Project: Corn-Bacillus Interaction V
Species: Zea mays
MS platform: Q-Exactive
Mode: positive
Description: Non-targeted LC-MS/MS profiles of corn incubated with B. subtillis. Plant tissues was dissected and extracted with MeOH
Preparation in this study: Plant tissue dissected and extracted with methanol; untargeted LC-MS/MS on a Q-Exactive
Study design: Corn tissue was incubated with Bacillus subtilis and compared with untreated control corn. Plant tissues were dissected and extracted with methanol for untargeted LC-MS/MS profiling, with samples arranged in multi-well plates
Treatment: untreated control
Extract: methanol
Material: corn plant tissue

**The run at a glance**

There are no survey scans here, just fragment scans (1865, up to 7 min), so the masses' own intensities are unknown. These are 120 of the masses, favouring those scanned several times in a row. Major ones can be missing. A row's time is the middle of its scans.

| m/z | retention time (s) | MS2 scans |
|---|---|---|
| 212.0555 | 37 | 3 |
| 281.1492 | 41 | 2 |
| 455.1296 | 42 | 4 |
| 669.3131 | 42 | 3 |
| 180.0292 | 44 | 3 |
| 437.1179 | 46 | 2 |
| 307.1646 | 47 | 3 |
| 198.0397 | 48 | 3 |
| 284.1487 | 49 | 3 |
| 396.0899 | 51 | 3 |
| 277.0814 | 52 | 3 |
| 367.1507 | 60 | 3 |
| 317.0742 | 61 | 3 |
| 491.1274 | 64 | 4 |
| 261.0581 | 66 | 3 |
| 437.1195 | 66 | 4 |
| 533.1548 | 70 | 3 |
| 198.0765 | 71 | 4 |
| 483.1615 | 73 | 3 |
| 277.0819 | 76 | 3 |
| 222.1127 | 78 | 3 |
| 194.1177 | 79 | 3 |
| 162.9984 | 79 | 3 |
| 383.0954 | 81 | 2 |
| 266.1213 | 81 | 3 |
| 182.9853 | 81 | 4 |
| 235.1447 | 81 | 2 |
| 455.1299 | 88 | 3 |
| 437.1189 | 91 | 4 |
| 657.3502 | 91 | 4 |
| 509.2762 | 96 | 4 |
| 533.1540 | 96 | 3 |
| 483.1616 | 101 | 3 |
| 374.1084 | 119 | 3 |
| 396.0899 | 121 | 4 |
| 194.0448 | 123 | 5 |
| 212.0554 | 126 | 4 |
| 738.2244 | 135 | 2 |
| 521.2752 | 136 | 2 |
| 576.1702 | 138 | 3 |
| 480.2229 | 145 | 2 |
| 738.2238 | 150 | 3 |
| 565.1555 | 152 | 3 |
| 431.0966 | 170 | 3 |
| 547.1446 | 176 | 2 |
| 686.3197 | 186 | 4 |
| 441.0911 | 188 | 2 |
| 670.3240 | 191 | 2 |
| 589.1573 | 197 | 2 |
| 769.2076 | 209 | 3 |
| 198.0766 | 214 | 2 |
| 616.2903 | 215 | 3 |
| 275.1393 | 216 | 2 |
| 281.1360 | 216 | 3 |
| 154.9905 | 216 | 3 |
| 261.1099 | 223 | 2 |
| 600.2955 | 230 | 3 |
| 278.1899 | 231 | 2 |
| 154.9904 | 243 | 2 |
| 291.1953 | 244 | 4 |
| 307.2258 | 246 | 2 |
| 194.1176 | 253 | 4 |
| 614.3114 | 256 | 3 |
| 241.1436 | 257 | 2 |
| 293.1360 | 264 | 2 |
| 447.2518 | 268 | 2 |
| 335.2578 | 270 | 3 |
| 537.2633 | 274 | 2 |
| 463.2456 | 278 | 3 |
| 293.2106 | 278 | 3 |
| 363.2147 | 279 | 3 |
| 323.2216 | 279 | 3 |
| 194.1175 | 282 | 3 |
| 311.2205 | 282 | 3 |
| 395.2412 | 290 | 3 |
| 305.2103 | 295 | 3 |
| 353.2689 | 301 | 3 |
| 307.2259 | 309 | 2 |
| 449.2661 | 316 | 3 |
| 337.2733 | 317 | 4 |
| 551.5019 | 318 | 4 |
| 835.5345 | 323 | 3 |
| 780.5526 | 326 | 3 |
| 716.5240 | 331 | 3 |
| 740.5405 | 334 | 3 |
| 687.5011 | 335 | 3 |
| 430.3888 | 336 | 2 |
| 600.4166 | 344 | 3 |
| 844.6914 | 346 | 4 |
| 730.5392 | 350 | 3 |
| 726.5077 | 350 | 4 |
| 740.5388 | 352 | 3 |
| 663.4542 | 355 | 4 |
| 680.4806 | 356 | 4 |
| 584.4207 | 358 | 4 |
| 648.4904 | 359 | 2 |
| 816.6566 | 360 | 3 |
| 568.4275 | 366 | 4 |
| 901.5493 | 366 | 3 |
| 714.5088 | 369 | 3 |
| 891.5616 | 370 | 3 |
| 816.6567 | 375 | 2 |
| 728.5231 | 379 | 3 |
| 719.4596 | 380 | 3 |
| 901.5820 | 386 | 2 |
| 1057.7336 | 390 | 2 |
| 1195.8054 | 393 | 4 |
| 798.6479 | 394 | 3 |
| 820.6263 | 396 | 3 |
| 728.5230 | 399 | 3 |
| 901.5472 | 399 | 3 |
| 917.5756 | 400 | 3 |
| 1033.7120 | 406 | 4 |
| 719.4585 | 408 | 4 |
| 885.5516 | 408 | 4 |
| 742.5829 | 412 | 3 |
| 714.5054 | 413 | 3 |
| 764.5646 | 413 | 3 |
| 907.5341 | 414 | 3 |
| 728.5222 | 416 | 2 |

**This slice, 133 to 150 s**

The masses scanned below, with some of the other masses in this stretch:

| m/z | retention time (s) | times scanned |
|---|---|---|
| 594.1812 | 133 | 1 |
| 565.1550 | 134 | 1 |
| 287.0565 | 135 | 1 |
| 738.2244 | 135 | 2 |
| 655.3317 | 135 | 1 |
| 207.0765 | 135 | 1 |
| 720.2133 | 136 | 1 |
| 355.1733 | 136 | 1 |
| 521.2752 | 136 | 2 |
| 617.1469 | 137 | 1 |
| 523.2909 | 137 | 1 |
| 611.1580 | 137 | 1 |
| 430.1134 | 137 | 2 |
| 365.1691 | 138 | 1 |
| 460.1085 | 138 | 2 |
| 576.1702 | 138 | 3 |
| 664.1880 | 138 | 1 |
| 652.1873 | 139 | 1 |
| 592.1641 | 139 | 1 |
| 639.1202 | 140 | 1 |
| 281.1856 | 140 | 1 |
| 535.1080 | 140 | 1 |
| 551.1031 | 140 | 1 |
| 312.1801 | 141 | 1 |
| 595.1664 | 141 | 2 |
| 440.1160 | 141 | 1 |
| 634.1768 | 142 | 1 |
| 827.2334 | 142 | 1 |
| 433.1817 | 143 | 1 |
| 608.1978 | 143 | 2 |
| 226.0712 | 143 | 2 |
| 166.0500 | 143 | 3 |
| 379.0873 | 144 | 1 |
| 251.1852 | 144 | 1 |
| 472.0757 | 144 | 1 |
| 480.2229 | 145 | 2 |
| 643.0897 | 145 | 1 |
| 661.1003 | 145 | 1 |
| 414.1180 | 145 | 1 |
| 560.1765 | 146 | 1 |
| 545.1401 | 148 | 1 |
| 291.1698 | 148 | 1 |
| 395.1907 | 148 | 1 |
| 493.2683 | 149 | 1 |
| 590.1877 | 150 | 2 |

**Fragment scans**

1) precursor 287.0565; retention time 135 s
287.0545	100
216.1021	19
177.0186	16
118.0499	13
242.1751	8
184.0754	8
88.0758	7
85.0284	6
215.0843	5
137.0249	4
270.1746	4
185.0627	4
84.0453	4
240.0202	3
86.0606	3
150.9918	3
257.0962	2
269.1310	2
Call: Small ions: 88.0758 C4H10NO+, 86.0606 C4H8NO+, 85.0284 C4H5O2+, 84.0453 C4H6NO+. Often a marker: 84.0453 (glutamate or glutamine fragment); isomers are possible. No confident formula. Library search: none.

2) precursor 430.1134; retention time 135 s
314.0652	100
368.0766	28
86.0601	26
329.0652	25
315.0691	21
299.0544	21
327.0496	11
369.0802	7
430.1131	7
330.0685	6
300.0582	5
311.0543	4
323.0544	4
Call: Assigned product ions: 368.0766 C19H14NO7+, 329.0652 C17H13O7+, 327.0496 C17H11O7+, 314.0652 C16H12NO6+, 299.0544 C16H11O6+, 86.0601 C4H8NO+. C21H20NO9+; most likely C21H19NO9 as [M+H]+. No structure assigned. Estimated probability 0.71.

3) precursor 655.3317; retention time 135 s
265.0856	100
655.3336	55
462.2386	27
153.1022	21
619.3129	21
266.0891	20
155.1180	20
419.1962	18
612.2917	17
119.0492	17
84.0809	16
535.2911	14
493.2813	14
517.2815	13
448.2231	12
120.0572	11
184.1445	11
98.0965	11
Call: Neutral losses: 2 H2O to 619.3129, C6H10O5 to 493.2813. Assigned product ions: 462.2386 C27H32N3O4+, 265.0856 C17H13O3+. Tentative composition C34H47N4O9+. Estimated probability 0.56.

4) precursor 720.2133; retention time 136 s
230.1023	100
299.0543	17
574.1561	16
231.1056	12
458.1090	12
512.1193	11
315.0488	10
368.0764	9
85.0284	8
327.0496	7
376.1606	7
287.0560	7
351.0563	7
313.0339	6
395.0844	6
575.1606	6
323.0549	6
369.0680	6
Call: Neutral losses: C6H10O4 to 574.1561. Tentative composition C33H38NO17+. Another ion of the same compound would help confirm this. Estimated probability 0.71.

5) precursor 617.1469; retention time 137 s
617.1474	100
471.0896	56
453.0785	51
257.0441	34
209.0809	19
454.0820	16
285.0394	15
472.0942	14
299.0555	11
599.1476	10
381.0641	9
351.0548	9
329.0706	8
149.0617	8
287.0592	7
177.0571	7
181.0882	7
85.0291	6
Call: Neutral losses: C6H10O4 to 471.0896. [M+Na]+ of C27H30O15; probably 2''-O-rhamnosylisoorietin, CC1OC(OC2C(c3c(O)cc4oc(-c5ccc(O)c(O)c5)cc(=O)c4c3O)OC(CO)C(O)C2O)C(O)C(O)C1O or a near isomer. Estimated probability 0.86.

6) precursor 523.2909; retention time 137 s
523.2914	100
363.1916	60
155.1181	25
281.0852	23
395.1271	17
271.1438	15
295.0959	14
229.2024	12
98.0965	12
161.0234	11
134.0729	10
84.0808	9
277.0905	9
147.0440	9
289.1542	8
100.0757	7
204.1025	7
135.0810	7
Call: C29H39N4O5+; most likely C29H38N4O5 as [M+H]+. No structure assigned. This scan alone may not settle the call. Estimated probability 0.90.
Ranked candidates for C29H38N4O5 [M+H]+:
- 10% Ephedradine B, COc1cc(C2Oc3ccc4cc3C2C(=O)N2CCCCNCCCNC4CC(O)=NCCC2)ccc1O
- 5% COc1cc2cc3c1OC(c1ccc(O)cc1)C3C(=O)N1CCCCNCCCNC2CC(=O)NCCC1
- 5% COc1ccc(C2Oc3c(O)cc4cc3C2C(=O)N2CCCCNCCCNC4CC(=O)NCCC2)cc1 (in silico)
- 80% none of these

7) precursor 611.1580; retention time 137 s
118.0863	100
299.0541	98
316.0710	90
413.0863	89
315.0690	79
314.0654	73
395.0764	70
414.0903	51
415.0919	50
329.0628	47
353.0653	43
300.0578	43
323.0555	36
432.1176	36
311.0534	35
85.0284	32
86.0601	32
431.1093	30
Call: The ion is C27H31O16+. This scan alone may not settle the call.

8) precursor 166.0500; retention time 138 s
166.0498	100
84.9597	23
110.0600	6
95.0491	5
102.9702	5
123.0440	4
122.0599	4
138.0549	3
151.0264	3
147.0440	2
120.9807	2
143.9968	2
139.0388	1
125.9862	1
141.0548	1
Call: Neutral losses: CO to 138.0549, HNCO to 123.0440, CO2 to 122.0599. The ion is C8H8NO3+. Possibly formed in the source.

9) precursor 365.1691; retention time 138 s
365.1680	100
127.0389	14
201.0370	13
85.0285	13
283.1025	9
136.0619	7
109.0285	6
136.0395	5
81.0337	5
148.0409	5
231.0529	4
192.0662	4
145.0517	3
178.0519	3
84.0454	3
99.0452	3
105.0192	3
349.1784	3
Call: Small ions: 105.0192 C3H5O4+, 85.0285 C4H5O2+, 84.0454 C4H6NO+. Often a marker: 84.0454 (glutamate or glutamine fragment); isomers are possible. No confident formula. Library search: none.

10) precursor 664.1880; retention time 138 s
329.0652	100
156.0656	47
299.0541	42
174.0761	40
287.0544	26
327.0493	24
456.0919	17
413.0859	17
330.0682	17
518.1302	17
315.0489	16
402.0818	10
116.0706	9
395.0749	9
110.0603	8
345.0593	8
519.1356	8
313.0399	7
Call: Neutral losses: C6H10O4 to 518.1302. Fragment formulas: 329.0652 C17H13O7+, 327.0493 C17H11O7+, 299.0541 C16H11O6+, 287.0544 C15H11O6+, 174.0761 C7H12NO4+, 156.0656 C7H10NO3+. C30H34NO16+; most likely C30H33NO16 as [M+H]+. No structure assigned. Estimated probability 0.87.

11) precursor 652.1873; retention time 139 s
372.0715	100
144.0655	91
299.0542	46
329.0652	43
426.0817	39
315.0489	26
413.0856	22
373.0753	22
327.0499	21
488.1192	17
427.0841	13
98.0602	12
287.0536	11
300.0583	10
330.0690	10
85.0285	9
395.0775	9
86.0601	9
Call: Tentative composition C29H34NO16+. Another ion of the same compound would help confirm this. Estimated probability 0.61.

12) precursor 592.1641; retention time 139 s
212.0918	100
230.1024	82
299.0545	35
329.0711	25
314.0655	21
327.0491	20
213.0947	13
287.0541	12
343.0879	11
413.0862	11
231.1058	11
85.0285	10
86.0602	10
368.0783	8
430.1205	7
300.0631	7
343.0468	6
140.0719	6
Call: Fragment formulas: 329.0711 C10H17O12+, 327.0491 C17H11O7+, 314.0655 C16H12NO6+, 299.0545 C16H11O6+, 230.1024 C10H16NO5+, 212.0918 C10H14NO4+. C27H30NO14+; most likely C27H29NO14 as [M+H]+. No structure assigned. Estimated probability 0.84.

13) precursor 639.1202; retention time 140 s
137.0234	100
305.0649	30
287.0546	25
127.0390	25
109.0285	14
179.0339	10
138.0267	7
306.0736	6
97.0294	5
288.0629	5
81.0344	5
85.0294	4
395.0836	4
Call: C27H27O18+; most likely C27H26O18 as [M+H]+. No structure assigned. Estimated probability 0.75.
Ranked candidates for C27H26O18 [M+H]+:
- 10% O=C(O)CC(=O)OCC1OC(OC2=C(c3ccc(O)c(O)c3)OC3C=C(O)C=C(O)C3C2=O)C(O)C(OC(=O)CC(=O)O)C1O (in silico)
- 5% O=C(O)CC(=O)OCC1OC(OC2=C(c3ccc(O)c(O)c3)OC3C=C(O)C=C(O)C3C2=O)C(O)C(O)C1OC(=O)CC(=O)O (in silico)
- 85% none of these

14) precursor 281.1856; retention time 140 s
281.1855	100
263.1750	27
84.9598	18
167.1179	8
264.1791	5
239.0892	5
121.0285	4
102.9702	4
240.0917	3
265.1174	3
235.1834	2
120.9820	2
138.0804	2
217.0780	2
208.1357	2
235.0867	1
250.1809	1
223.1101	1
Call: Neutral losses: H2O to 263.1750. Peaks explained: 263.1750 C15H23N2O2+, 167.1179 C9H15N2O+. Tentative composition C15H25N2O3+. Estimated probability 0.59.

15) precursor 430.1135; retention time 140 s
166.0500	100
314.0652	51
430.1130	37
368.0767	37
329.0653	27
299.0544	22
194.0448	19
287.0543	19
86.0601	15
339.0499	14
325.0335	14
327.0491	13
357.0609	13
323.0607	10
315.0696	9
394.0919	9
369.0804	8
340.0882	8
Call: Assigned product ions: 368.0767 C19H14NO7+, 314.0652 C16H12NO6+, 166.0500 C8H8NO3+. C21H20NO9+; most likely C21H19NO9 as [M+H]+. No structure assigned. Estimated probability 0.96.

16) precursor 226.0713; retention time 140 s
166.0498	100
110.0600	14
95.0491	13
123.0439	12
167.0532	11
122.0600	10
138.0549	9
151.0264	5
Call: Assigned ions: 166.0498 C8H8NO3+, 122.0600 C7H8NO+, 110.0600 C6H8NO+. Formula C10H11NO5, ion [M+H]+. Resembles HDMBOA (COc1ccc2c(c1)OC(O)C(=O)N2OC) but not peak for peak; possibly an isomer.

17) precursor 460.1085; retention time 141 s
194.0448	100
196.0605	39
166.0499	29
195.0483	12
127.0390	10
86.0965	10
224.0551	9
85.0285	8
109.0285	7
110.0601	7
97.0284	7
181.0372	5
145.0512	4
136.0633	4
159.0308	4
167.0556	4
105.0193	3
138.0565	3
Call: The ion is C18H22NO13+. Estimated probability 0.99.

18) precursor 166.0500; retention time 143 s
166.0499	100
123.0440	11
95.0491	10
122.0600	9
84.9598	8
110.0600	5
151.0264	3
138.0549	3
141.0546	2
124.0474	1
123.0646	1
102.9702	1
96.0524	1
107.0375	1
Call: Fragment formulas: 123.0440 C7H7O2+, 95.0491 C6H7O+. Formula C8H7NO3, ion [M+H]+. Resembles Coixol (COc1ccc2[nH]c(=O)oc2c1) but not peak for peak; possibly an isomer. Class: Organoheterocyclic compounds / Benzoxazoles.

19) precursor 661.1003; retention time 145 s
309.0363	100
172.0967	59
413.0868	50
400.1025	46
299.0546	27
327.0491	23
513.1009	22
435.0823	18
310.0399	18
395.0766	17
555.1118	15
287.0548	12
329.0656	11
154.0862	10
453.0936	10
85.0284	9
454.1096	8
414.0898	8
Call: Assigned ions: 555.1118 C25H24NaO13+, 395.0766 C21H15O8+, 309.0363 C15H10NaO6+. Tentative composition C27H26NaO18+. Estimated probability 0.83.

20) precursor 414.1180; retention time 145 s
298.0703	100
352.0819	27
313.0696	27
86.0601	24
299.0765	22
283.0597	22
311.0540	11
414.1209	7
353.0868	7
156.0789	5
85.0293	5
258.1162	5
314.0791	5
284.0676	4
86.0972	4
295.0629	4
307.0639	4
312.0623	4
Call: Assigned ions: 352.0819 C19H14NO6+, 313.0696 C17H13O6+, 298.0703 C16H12NO5+, 86.0601 C4H8NO+. Tentative composition C21H20NO8+. Estimated probability 0.51.

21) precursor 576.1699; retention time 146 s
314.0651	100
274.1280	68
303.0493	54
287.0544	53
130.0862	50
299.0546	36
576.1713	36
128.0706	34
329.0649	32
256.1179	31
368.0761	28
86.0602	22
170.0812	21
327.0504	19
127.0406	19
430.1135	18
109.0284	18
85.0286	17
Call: Neutral losses: C6H10O4 to 430.1135. Tentative composition C27H30NO13+. This scan alone may not settle the call. Estimated probability 0.68.

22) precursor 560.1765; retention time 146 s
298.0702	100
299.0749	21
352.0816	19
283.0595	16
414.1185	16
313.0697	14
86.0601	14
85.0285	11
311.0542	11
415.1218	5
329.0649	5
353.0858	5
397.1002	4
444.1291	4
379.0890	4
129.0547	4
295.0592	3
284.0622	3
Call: Neutral losses: C6H10O4 to 414.1185. Peaks explained: 352.0816 C19H14NO6+, 298.0702 C16H12NO5+, 283.0595 C16H11O5+. C27H30NO12+; most likely C27H29NO12 as [M+H]+. No structure assigned. Estimated probability 0.80.

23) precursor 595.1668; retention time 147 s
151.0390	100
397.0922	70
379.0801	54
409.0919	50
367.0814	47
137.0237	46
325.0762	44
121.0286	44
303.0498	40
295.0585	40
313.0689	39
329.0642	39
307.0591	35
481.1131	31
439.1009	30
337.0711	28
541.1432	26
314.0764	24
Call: Appears at about the same time as scan 5, and together they fit one molecule, C27H30O15, as [M+Na]+ there and [M+H]+ here. So this ion is probably C27H31O15+.

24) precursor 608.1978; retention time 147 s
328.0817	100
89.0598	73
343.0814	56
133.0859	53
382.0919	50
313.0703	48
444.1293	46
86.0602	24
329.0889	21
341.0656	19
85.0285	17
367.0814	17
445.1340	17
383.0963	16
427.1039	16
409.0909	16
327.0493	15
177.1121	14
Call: Peaks explained: 343.0814 C18H15O7+, 328.0817 C17H14NO6+, 89.0598 C4H9O2+. C28H34NO14+; most likely C28H33NO14 as [M+H]+. No structure assigned. Estimated probability 0.80.

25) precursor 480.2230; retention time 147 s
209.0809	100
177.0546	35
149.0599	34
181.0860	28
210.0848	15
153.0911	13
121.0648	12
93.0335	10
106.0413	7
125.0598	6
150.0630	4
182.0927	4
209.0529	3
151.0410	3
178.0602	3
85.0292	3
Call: Assigned product ions: 209.0809 C11H13O4+, 177.0546 C10H9O3+. C24H34NO9+; most likely C24H30O9 as [M+NH4]+. No structure assigned. Estimated probability 0.96.

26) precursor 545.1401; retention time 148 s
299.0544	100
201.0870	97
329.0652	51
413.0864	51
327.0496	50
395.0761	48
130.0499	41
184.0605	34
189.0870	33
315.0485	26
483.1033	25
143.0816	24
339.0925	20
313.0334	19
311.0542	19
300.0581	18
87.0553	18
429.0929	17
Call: Small ions: 130.0499 C5H8NO3+, 87.0553 C3H7N2O+. No confident formula. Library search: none.

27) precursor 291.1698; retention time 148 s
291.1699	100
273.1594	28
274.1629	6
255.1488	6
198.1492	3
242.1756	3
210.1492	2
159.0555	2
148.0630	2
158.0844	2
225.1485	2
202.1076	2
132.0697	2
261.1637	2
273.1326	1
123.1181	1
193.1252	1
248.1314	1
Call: Neutral losses: H2O to 273.1594, 2 H2O to 255.1488. C16H23N2O3+; most likely C16H22N2O3 as [M+H]+. No structure assigned. This scan alone may not settle the call. Estimated probability 0.84.
Ranked candidates for C16H22N2O3 [M+H]+:
- 16% CC(=O)NCCCCCNC(=O)C=Cc1ccc(O)cc1 (in silico)
- 84% none of these

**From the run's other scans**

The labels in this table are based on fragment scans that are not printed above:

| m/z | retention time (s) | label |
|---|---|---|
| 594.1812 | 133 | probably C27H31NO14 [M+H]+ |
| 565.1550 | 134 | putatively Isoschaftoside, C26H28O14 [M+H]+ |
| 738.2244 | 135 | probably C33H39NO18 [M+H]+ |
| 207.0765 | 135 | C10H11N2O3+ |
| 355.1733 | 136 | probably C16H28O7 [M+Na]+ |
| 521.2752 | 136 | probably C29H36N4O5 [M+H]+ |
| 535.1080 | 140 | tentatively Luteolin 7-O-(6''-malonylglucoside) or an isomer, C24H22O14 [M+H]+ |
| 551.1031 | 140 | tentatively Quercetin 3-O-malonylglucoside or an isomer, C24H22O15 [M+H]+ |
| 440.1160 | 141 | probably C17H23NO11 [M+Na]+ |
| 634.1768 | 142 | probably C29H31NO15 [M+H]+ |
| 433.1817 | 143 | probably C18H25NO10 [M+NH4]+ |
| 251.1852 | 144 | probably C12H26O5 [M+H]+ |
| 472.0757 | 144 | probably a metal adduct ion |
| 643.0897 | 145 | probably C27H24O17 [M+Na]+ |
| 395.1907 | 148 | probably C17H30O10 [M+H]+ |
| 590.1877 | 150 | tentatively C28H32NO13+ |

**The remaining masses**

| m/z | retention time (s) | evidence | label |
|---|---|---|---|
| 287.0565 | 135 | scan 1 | not assigned |
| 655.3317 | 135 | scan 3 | tentatively C34H47N4O9+ |
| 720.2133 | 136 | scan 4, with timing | probably [M+H-H2O]+ of the molecule that gives 738.2244 (C33H39NO18) |
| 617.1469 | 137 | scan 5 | likely 2''-O-rhamnosylisoorietin or an isomer, C27H30O15 [M+Na]+ |
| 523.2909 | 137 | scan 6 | probably C29H38N4O5 [M+H]+ |
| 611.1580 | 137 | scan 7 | probably C27H31O16+ |
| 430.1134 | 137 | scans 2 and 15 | probably C21H19NO9 [M+H]+ |
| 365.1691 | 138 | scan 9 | not assigned |
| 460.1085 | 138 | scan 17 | C18H22NO13+ |
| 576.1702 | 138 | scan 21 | tentatively C27H30NO13+ |
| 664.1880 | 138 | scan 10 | probably C30H33NO16 [M+H]+ |
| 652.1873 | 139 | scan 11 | tentatively C29H34NO16+ |
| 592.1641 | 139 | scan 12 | probably C27H29NO14 [M+H]+ |
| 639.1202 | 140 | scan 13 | probably C27H26O18 [M+H]+ |
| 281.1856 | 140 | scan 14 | tentatively C15H25N2O3+ |
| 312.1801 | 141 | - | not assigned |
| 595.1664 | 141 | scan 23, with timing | probably [M+H]+ of the molecule that gives 617.1469 (likely 2''-O-rhamnosylisoorietin or an isomer) |
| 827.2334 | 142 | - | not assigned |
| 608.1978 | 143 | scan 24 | probably C28H33NO14 [M+H]+ |
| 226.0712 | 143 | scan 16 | tentatively HDMBOA or an isomer, C10H11NO5 [M+H]+ |
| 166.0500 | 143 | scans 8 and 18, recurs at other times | tentatively Coixol or an isomer, C8H7NO3 [M+H]+ (perhaps background, or a peak's tail) |
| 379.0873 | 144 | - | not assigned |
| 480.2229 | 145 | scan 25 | probably C24H30O9 [M+NH4]+ |
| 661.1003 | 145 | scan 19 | tentatively C27H26NaO18+ |
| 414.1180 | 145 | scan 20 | tentatively C21H20NO8+ |
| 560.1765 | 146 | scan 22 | probably C27H29NO12 [M+H]+ |
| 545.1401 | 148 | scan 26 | not assigned |
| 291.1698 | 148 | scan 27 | probably C16H22N2O3 [M+H]+ |
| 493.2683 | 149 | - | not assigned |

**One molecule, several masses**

- At 135 s, 2 masses probably come from one molecule, C33H39NO18: 738.2244 [M+H]+ and 720.2133 [M+H-H2O]+.
- At 137 s, 2 masses probably come from one molecule, likely 2''-O-rhamnosylisoorietin or an isomer (C27H30O15): 617.1469 [M+Na]+ and 595.1664 [M+H]+.